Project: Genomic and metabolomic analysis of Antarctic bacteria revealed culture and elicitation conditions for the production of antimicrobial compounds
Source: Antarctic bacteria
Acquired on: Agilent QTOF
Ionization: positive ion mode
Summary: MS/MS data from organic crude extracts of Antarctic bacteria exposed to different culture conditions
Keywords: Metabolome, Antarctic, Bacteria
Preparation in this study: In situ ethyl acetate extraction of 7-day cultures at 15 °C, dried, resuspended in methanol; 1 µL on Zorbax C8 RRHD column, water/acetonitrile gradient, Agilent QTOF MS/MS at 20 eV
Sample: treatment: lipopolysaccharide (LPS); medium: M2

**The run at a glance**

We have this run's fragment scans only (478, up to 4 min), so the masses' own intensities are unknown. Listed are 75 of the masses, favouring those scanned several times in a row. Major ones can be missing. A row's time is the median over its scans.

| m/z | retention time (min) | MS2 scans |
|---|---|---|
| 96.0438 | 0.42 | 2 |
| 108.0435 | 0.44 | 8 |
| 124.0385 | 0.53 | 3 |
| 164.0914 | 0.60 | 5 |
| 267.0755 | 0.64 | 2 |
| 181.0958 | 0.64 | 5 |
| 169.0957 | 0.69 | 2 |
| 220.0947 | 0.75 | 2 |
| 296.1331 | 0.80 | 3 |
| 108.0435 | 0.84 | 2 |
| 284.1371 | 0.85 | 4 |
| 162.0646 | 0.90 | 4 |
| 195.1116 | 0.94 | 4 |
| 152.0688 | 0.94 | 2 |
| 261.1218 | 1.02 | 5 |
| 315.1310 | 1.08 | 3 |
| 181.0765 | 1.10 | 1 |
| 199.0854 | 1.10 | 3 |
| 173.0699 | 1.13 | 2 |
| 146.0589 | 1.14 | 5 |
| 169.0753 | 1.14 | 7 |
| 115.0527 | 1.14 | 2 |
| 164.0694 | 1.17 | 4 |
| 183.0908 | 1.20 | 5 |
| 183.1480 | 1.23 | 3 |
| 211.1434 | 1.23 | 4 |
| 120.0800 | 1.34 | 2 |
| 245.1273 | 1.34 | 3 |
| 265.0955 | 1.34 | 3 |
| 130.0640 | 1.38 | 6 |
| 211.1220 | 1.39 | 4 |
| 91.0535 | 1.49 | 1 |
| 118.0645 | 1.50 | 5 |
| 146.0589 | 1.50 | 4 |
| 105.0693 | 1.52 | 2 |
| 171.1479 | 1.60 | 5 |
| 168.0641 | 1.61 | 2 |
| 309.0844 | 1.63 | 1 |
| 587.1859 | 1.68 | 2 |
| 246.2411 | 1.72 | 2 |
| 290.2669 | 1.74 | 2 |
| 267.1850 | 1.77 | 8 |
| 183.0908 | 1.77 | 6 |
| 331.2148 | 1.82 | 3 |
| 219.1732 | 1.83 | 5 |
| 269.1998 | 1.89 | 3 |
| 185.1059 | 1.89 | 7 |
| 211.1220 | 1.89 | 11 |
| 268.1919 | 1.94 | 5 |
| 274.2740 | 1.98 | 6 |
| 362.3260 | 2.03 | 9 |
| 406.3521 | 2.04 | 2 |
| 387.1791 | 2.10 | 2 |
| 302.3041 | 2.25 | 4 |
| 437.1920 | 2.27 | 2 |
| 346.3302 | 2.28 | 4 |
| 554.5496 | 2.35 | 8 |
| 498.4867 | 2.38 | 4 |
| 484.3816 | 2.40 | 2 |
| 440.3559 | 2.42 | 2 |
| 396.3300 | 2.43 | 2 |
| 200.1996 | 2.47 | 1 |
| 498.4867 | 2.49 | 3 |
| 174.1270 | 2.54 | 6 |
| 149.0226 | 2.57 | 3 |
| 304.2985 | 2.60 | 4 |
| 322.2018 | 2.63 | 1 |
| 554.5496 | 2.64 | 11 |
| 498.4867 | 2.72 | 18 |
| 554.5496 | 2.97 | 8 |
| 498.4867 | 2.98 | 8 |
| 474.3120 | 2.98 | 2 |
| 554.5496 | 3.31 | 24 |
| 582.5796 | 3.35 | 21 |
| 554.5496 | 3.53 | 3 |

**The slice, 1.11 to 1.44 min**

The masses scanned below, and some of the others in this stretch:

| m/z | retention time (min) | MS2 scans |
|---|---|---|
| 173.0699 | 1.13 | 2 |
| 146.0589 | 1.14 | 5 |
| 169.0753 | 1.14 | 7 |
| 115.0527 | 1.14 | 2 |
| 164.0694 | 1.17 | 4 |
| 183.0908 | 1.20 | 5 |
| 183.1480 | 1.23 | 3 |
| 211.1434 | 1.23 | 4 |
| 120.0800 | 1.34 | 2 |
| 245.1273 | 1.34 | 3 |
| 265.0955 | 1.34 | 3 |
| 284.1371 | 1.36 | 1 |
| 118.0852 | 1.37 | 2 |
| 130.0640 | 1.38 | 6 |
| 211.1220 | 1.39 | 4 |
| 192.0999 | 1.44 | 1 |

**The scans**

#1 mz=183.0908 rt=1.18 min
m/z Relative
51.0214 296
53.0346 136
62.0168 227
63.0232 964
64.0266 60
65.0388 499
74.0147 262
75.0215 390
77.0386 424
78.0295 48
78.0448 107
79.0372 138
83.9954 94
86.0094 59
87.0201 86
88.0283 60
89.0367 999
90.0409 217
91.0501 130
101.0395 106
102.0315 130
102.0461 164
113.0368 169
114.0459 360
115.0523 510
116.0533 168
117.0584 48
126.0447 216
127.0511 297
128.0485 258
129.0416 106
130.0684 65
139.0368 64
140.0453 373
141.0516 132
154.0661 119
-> Tentatively Harman, Cc1nccc2c1[nH]c1ccccc12 (C12H10N2, [M+H]+). Estimated probability 0.53.
Chance of each structure for C12H10N2 [M+H]+:
  Harman, Cc1nccc2c1[nH]c1ccccc12, p=0.53
  Marinoquinoline A, Cc1nc2ccccc2c2cc[nH]c12, p=0.03
  something else, p=0.44
Assigned peaks:
  m/z 154.0661 C11H8N+ (CH3N lost)
  m/z 128.0485 C9H6N+ (C3H5N lost)
  m/z 115.0523 C9H7+ (C3H4N2 lost)
  m/z 113.0368 C9H5+ (C3H6N2 lost)
  m/z 101.0395 C8H5+ (C4H6N2 lost)
  m/z 89.0367 C7H5+ (C5H6N2 lost)
  m/z 77.0386 C6H5+
  m/z 65.0388 C5H5+
  m/z 63.0232 C5H3+
  m/z 51.0214 C4H3+

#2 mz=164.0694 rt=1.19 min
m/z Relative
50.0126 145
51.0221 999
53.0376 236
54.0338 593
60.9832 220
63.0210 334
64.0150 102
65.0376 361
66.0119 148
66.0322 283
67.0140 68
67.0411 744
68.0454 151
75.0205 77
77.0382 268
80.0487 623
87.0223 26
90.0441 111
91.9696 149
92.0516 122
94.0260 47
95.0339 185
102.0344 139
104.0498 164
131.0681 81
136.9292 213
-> Likely formula C9H9NO2 ([M+H]+, ion C9H10NO2+). Estimated probability 0.83.
Chance of each structure for C9H9NO2 [M+H]+:
  4-ethynyl-5-(hydroxymethyl)-2-methylpyridin-3-ol, C#Cc1c(CO)cnc(C)c1O, p=0.19
  5-ethynyl-4-(hydroxymethyl)-2-methylpyridin-3-ol, C#Cc1cnc(C)c(O)c1CO, p=0.14
  2-(3-hydroxyprop-1-ynyl)-6-methylpyridin-3-ol, Cc1ccc(O)c(C#CCO)n1, p=0.07
  something else, p=0.60
Assigned peaks:
  m/z 104.0498 C7H6N+ (C2H4O2 lost)
  m/z 102.0344 C7H4N+ (C2H6O2 lost)
  m/z 80.0487 C5H6N+ (C4H4O2 lost)
  m/z 77.0382 C6H5+ (C3H5NO2 lost)
  m/z 66.0322 C4H4N+ (C5H6O2 lost)
  m/z 65.0376 C5H5+ (C4H5NO2 lost)
  m/z 54.0338 C3H4N+
  m/z 53.0376 C4H5+
  m/z 51.0221 C4H3+

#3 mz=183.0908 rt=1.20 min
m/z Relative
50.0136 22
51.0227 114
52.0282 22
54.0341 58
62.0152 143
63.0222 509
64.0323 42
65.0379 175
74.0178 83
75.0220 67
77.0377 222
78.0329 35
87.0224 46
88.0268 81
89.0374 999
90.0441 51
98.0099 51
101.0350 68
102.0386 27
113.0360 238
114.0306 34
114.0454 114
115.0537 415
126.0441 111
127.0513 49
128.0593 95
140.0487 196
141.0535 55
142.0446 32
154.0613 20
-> Tentatively Harman, Cc1nccc2c1[nH]c1ccccc12 (C12H10N2, [M+H]+). Estimated probability 0.53.
Chance of each structure for C12H10N2 [M+H]+:
  Harman, Cc1nccc2c1[nH]c1ccccc12, p=0.53
  Marinoquinoline A, Cc1nc2ccccc2c2cc[nH]c12, p=0.03
  something else, p=0.44
Assigned peaks:
  m/z 140.0487 C10H6N+ (C2H5N lost)
  m/z 115.0537 C9H7+ (C3H4N2 lost)
  m/z 89.0374 C7H5+ (C5H6N2 lost)
  m/z 77.0377 C6H5+
  m/z 65.0379 C5H5+
  m/z 63.0222 C5H3+
  m/z 54.0341 C3H4N+
  m/z 51.0227 C4H3+

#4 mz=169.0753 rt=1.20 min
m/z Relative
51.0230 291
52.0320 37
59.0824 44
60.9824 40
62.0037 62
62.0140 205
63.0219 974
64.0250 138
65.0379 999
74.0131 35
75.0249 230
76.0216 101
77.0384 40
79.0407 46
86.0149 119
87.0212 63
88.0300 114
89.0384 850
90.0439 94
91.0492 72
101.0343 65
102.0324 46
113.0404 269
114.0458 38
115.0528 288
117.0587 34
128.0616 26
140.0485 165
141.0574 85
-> Tentatively Norharman, c1ccc2c(c1)[nH]c1cnccc12 (C11H8N2, [M+H]+). Estimated probability 0.53.
Chance of each structure for C11H8N2 [M+H]+:
  Norharman, c1ccc2c(c1)[nH]c1cnccc12, p=0.53
  C1=Cc2c[nH]c3cccc(c23)C=N1, p=0.04
  something else, p=0.43
Assigned peaks:
  m/z 140.0485 C10H6N+ (CH3N lost)
  m/z 115.0528 C9H7+ (C2H2N2 lost)
  m/z 102.0324 C7H4N+ (C4H5N lost)
  m/z 89.0384 C7H5+ (C4H4N2 lost)
  m/z 65.0379 C5H5+
  m/z 63.0219 C5H3+
  m/z 62.0037 C4N+
  m/z 51.0230 C4H3+

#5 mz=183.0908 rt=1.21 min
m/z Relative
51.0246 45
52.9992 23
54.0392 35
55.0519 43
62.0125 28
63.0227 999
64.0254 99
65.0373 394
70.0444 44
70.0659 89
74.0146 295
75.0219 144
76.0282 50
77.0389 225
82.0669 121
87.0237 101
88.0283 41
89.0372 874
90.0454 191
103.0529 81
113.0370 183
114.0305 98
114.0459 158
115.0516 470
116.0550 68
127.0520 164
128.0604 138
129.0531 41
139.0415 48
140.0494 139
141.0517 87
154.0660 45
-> Tentatively Harman, Cc1nccc2c1[nH]c1ccccc12 (C12H10N2, [M+H]+). Estimated probability 0.53.
Chance of each structure for C12H10N2 [M+H]+:
  Harman, Cc1nccc2c1[nH]c1ccccc12, p=0.53
  Marinoquinoline A, Cc1nc2ccccc2c2cc[nH]c12, p=0.03
  something else, p=0.44
Assigned peaks:
  m/z 154.0660 C11H8N+ (CH3N lost)
  m/z 140.0494 C10H6N+ (C2H5N lost)
  m/z 113.0370 C9H5+ (C3H6N2 lost)
  m/z 103.0529 C8H7+ (C4H4N2 lost)
  m/z 89.0372 C7H5+ (C5H6N2 lost)
  m/z 77.0389 C6H5+
  m/z 65.0373 C5H5+
  m/z 63.0227 C5H3+

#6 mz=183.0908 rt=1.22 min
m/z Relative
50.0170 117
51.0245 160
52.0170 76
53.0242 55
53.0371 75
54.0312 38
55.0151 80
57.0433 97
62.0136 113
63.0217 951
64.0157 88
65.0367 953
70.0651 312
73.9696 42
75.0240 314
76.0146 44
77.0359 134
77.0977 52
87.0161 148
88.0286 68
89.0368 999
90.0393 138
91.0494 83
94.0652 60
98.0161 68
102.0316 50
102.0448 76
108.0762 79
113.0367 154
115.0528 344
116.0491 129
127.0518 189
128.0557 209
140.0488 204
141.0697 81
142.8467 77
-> Tentatively Harman, Cc1nccc2c1[nH]c1ccccc12 (C12H10N2, [M+H]+). Estimated probability 0.51.
Chance of each structure for C12H10N2 [M+H]+:
  Harman, Cc1nccc2c1[nH]c1ccccc12, p=0.51
  Marinoquinoline A, Cc1nc2ccccc2c2cc[nH]c12, p=0.03
  something else, p=0.46
Assigned peaks:
  m/z 141.0697 C11H9+ (CH2N2 lost)
  m/z 140.0488 C10H6N+ (C2H5N lost)
  m/z 116.0491 C8H6N+ (C4H5N lost)
  m/z 115.0528 C9H7+ (C3H4N2 lost)
  m/z 113.0367 C9H5+ (C3H6N2 lost)
  m/z 94.0652 C6H8N+ (C6H3N lost)
  m/z 89.0368 C7H5+ (C5H6N2 lost)
  m/z 65.0367 C5H5+
  m/z 63.0217 C5H3+
  m/z 57.0433 C2H5N2+
  m/z 53.0371 C4H5+
  m/z 52.0170 C3H2N+

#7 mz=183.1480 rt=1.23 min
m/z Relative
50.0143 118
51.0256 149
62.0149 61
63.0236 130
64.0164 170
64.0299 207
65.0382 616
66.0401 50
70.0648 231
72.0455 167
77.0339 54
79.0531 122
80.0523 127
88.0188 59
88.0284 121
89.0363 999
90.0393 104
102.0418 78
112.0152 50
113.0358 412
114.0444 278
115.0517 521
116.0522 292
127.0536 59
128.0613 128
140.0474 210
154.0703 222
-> Tentative composition C10H19N2O+. This scan alone may not settle the call. Some main peaks are unassigned, so the spectrum may be mixed.

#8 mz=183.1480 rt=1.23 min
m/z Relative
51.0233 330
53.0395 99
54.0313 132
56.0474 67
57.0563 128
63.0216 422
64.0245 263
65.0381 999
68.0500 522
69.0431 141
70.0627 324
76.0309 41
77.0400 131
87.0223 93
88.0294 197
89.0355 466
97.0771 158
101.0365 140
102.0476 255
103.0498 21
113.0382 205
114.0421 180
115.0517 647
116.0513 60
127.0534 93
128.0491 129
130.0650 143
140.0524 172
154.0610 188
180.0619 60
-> Tentative composition C10H19N2O+. This scan alone may not settle the call. Some main peaks are unassigned, so the spectrum may be mixed.

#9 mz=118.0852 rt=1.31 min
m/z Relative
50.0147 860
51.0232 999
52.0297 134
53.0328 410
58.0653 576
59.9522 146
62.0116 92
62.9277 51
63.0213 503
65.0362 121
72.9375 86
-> Tentative composition C5H12NO2+. Estimated probability 0.67.
Assigned peaks:
  m/z 58.0653 C3H8N+ (C2H4O2 lost)
  m/z 51.0232 C4H3+

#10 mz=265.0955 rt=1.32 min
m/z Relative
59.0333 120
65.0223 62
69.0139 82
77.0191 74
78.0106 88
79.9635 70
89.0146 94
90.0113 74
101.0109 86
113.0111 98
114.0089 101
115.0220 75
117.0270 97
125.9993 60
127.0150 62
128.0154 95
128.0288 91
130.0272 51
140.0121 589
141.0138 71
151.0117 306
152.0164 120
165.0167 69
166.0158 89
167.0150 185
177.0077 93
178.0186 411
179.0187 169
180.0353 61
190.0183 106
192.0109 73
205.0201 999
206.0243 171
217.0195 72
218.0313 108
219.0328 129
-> Tentative composition C16H13N2O2+. This scan alone may not settle the call. Some main peaks are unassigned, so the spectrum may be mixed.

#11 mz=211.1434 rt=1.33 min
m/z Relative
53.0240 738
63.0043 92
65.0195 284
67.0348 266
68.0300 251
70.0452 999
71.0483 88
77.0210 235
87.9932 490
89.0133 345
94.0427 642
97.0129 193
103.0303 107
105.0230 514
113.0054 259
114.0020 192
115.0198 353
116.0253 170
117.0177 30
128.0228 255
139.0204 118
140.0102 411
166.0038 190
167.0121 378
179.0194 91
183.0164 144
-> Tentative composition C11H19N2O2+. This scan alone may not settle the call. Some main peaks are unassigned, so the spectrum may be mixed.

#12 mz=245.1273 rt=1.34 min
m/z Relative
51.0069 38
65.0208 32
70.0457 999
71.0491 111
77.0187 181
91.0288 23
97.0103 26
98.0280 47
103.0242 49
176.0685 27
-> Tentative composition C14H17N2O2+. This scan alone may not settle the call. Some main peaks are unassigned, so the spectrum may be mixed.

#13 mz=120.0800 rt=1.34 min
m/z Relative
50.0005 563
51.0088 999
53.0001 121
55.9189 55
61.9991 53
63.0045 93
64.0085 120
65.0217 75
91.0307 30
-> The ion is C8H10N+. This scan alone may not settle the call. Estimated probability 0.90.

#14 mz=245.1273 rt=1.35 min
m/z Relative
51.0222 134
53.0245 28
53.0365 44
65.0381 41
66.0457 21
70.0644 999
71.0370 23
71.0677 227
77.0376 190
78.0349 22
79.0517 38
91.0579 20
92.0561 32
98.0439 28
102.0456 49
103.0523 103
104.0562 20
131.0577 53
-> Tentatively cyclo(L-Phe-D-Pro), O=C1NC(Cc2ccccc2)C(=O)N2CCCC12 or a related isomer (C14H16N2O2, [M+H]+). Estimated probability 0.69.
Assigned peaks:
  m/z 103.0523 C8H7+
  m/z 77.0376 C6H5+
  m/z 70.0644 C4H8N+
  m/z 65.0381 C5H5+
  m/z 51.0222 C4H3+

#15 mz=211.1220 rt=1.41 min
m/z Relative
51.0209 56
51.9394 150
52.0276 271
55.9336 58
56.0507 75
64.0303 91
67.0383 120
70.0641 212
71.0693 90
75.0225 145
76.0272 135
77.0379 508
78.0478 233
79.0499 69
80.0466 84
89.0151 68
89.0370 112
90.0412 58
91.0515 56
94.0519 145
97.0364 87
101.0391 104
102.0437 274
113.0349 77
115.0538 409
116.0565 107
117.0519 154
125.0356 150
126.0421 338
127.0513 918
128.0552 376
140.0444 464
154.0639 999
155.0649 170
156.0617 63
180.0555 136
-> Tentative composition C14H15N2+. This scan alone may not settle the call. Some main peaks are unassigned, so the spectrum may be mixed.

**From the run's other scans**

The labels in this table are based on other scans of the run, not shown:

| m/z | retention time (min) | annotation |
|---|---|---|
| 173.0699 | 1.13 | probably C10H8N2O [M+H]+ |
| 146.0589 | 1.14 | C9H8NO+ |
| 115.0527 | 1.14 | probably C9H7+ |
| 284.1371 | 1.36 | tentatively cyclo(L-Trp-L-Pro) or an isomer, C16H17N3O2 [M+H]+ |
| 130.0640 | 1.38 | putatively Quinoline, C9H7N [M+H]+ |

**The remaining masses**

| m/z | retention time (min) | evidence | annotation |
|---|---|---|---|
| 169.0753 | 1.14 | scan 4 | tentatively Norharman, C11H8N2 [M+H]+ |
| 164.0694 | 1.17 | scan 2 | probably C9H9NO2 [M+H]+ |
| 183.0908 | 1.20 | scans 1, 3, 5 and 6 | tentatively Harman, C12H10N2 [M+H]+ |
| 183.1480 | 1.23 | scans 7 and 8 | tentatively C10H19N2O+ (the spectrum may be mixed) |
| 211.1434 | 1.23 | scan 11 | tentatively C11H19N2O2+ (the spectrum may be mixed) |
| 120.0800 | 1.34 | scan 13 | probably C8H10N+ |
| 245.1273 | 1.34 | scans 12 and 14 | tentatively cyclo(L-Phe-D-Pro) or an isomer, C14H16N2O2 [M+H]+ |
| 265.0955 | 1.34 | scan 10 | tentatively C16H13N2O2+ (the spectrum may be mixed) |
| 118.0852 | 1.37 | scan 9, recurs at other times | tentatively C5H12NO2+ (perhaps background, or a peak's tail) |
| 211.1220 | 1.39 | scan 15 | tentatively C14H15N2+ (the spectrum may be mixed) |
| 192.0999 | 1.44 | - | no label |